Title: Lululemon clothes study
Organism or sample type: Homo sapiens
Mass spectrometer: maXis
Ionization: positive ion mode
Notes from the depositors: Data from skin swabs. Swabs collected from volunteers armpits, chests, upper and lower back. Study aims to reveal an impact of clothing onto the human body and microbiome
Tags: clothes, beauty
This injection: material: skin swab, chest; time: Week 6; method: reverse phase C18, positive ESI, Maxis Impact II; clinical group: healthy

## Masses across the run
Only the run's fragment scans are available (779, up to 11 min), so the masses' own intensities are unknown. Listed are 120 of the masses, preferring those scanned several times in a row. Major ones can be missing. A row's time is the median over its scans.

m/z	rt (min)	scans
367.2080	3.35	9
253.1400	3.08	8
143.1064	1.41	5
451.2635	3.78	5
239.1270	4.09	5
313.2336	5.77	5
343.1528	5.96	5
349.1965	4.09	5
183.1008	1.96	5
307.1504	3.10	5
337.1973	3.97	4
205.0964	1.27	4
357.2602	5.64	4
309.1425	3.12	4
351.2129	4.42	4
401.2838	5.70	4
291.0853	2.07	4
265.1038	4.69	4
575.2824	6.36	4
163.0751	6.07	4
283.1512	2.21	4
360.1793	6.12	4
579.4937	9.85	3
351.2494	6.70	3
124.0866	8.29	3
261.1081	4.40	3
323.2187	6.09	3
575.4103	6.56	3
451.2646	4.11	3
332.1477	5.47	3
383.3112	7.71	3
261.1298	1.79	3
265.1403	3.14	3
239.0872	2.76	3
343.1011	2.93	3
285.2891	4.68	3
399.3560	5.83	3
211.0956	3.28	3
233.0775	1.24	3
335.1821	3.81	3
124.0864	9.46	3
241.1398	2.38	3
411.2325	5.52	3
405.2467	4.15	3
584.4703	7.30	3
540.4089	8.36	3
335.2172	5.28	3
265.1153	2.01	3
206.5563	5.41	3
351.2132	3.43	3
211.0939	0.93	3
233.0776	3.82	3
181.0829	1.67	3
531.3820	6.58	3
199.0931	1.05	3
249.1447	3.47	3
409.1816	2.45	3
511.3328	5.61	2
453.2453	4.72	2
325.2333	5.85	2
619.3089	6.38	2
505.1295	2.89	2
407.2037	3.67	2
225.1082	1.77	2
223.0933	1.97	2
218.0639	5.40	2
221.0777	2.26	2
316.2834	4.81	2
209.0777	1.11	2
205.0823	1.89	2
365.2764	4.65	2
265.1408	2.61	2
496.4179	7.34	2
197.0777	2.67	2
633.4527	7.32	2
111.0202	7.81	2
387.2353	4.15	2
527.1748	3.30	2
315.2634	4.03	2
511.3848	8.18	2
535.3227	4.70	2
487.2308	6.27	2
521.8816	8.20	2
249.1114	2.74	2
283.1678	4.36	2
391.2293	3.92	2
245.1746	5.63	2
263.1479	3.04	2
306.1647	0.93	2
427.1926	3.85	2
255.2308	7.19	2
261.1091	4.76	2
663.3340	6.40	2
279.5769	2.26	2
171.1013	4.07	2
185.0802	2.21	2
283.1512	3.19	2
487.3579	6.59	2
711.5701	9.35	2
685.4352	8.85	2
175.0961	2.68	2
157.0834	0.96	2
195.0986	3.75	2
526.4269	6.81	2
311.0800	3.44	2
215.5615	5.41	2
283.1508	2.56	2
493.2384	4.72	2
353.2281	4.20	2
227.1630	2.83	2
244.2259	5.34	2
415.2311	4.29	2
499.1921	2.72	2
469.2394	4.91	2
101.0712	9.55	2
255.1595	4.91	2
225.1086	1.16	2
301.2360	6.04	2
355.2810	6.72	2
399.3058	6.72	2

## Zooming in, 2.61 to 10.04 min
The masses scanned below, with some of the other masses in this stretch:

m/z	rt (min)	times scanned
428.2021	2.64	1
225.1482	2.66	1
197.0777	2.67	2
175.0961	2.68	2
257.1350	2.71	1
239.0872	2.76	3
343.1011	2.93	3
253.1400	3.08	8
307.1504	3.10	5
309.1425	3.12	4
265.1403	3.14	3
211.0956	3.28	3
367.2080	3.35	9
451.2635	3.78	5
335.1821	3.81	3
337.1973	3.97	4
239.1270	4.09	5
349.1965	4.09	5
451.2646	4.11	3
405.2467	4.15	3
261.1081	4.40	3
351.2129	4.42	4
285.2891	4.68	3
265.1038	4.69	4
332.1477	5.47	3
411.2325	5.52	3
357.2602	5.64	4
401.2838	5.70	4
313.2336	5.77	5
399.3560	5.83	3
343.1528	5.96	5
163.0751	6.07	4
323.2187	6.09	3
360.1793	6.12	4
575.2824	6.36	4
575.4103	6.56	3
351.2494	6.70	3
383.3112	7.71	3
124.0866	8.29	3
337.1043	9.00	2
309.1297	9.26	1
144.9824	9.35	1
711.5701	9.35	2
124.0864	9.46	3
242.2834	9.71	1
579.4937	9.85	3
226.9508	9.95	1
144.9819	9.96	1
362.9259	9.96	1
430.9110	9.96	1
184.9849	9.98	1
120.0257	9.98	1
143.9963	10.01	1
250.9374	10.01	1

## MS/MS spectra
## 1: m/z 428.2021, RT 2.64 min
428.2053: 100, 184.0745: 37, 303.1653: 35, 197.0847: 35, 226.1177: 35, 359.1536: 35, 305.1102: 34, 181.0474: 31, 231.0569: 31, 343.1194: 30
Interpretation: A weak lead: LPC 9:1;O2, C17H34NO9P, [M+H]+. A better scan would help confirm this.

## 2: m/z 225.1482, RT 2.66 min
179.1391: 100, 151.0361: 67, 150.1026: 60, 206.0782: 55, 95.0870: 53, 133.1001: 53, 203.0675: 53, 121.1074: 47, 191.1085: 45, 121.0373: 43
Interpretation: Low-mass fragments fit 95.0870 C7H11+.

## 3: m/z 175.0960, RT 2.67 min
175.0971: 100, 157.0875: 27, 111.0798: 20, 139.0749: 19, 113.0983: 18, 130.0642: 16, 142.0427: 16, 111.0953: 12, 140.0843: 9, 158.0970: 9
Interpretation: Precursor loses 2 H2O to 139.0749, CH2O2 + H2O to 111.0798. Peaks explained: 157.0875 C8H13O3+, 139.0749 C8H11O2+, 111.0798 C7H11O+. C8H15O4+; most likely C8H14O4 as [M+H]+. No structure assigned.

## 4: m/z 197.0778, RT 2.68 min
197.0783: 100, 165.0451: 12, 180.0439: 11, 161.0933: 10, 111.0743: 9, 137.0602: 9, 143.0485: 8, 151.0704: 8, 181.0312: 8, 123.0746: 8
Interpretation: Elutes with scan 3, and together they fit one molecule, C8H14O4, as [M+H]+ there and [M+Na]+ here. So this ion is probably C8H14NaO4+.

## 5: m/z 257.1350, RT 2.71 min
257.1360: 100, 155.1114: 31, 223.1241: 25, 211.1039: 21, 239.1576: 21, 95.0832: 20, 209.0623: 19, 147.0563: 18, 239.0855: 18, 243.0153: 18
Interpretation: Precursor loses C6H10O5 to 95.0832. Ion formula probably C11H22NaO5+. Another ion of the same compound would help confirm this. Much of the strong signal is not assigned to this ion.

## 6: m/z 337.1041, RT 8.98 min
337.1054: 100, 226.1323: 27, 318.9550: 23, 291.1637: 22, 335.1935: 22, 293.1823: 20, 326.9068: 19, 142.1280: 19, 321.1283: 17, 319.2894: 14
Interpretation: Ion formula probably C18H18NaO5+. Another ion of the same compound would help confirm this.

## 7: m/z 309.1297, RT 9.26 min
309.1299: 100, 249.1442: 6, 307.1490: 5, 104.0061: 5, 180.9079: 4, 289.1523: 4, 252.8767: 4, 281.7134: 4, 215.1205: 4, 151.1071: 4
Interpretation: Ion formula probably C14H22NaO6+. Another ion of the same compound would help confirm this.

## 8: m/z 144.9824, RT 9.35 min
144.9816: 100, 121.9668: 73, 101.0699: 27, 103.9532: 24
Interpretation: The ion is C5H2N2NaS+. A better scan would help confirm this.

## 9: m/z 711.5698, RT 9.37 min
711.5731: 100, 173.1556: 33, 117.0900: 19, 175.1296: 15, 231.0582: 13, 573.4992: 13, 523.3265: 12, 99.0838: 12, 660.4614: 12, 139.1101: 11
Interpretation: Low-mass fragments fit 173.1556 C10H21O2+.

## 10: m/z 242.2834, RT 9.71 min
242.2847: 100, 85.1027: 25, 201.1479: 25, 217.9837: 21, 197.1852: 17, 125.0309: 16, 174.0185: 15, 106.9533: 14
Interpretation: Ion formula probably C16H36N+.

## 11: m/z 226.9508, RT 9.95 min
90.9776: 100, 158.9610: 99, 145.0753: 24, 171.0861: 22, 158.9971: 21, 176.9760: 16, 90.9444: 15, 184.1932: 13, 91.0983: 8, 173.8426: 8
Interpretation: Likely salt cluster ion.

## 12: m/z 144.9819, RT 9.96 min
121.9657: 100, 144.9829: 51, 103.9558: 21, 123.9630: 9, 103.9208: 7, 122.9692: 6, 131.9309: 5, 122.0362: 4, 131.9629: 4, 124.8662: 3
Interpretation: Likely inorganic or metal-containing ion.

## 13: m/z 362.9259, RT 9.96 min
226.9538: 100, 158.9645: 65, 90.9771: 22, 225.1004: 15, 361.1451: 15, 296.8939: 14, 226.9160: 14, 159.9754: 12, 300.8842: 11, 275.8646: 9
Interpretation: Likely salt cluster ion.

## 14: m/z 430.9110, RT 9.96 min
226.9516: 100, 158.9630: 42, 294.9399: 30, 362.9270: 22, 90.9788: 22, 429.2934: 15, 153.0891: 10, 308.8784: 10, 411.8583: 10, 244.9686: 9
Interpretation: Likely salt cluster ion.

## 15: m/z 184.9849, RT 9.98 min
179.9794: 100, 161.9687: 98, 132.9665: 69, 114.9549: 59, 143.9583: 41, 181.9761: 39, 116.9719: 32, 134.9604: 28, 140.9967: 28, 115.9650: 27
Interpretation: Likely inorganic or metal-containing ion.

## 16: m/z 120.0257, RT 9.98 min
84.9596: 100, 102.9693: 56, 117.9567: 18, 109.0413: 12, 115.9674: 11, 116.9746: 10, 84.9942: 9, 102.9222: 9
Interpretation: Likely inorganic or metal-containing ion. A better scan would help confirm this.

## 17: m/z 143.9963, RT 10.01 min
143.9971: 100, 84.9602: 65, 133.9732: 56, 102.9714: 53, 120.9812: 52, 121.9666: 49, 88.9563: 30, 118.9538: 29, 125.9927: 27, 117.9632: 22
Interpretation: Likely inorganic or metal-containing ion. A better scan would help confirm this.

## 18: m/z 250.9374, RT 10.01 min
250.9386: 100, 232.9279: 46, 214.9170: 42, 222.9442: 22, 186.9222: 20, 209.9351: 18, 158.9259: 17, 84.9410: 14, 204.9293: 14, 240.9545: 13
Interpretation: Likely inorganic or metal-containing ion. A better scan would help confirm this.

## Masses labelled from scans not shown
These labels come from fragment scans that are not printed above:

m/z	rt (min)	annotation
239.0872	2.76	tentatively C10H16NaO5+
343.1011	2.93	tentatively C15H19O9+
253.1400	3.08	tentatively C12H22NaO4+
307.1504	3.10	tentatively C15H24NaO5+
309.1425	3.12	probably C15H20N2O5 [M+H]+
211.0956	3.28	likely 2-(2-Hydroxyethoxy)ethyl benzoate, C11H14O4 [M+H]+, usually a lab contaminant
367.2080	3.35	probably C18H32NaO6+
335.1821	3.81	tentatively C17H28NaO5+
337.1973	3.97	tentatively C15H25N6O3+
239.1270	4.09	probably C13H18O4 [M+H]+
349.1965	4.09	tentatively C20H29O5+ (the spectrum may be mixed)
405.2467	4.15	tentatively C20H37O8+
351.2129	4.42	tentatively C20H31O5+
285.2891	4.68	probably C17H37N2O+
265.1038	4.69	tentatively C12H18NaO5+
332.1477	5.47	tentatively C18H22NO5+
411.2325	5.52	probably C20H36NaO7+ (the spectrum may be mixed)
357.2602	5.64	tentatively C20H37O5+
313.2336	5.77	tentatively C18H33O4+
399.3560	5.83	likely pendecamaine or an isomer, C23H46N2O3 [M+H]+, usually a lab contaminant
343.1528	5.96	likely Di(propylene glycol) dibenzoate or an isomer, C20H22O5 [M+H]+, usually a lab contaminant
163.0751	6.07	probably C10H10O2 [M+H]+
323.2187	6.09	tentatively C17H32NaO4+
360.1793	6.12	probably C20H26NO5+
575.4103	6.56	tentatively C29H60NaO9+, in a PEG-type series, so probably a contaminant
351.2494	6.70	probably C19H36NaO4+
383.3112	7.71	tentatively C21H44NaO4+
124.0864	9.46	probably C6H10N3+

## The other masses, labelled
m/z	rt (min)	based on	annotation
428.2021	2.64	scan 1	tentatively LPC 9:1;O2, C17H34NO9P [M+H]+
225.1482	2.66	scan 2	unassigned
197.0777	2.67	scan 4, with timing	probably [M+Na]+ of the molecule that gives 175.0961 (C8H14O4)
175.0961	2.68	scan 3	probably C8H14O4 [M+H]+
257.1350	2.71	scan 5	tentatively C11H22NaO5+ (the spectrum may be mixed)
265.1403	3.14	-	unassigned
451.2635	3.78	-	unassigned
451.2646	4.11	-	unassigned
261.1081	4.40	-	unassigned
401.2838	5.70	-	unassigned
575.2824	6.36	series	likely a PEG-type polymer or detergent, one of a series with steps of C2H4O
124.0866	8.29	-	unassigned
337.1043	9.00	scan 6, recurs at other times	tentatively C18H18NaO5+ (perhaps background, or a peak's tail)
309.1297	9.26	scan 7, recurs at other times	tentatively C14H22NaO6+ (perhaps background, or a peak's tail)
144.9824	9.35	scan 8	probably C5H2N2NaS+
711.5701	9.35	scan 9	unassigned
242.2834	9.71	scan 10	tentatively C16H36N+
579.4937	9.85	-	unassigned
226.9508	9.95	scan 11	probably a salt cluster ion
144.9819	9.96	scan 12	probably an inorganic or metal-containing ion
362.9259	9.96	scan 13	probably a salt cluster ion
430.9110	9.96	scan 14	probably a salt cluster ion
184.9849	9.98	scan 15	probably an inorganic or metal-containing ion
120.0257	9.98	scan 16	probably an inorganic or metal-containing ion
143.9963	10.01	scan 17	probably an inorganic or metal-containing ion
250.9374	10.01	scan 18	probably an inorganic or metal-containing ion

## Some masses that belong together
- At 2.68 min, 2 masses probably come from one molecule, C8H14O4: 175.0961 [M+H]+ and 197.0777 [M+Na]+.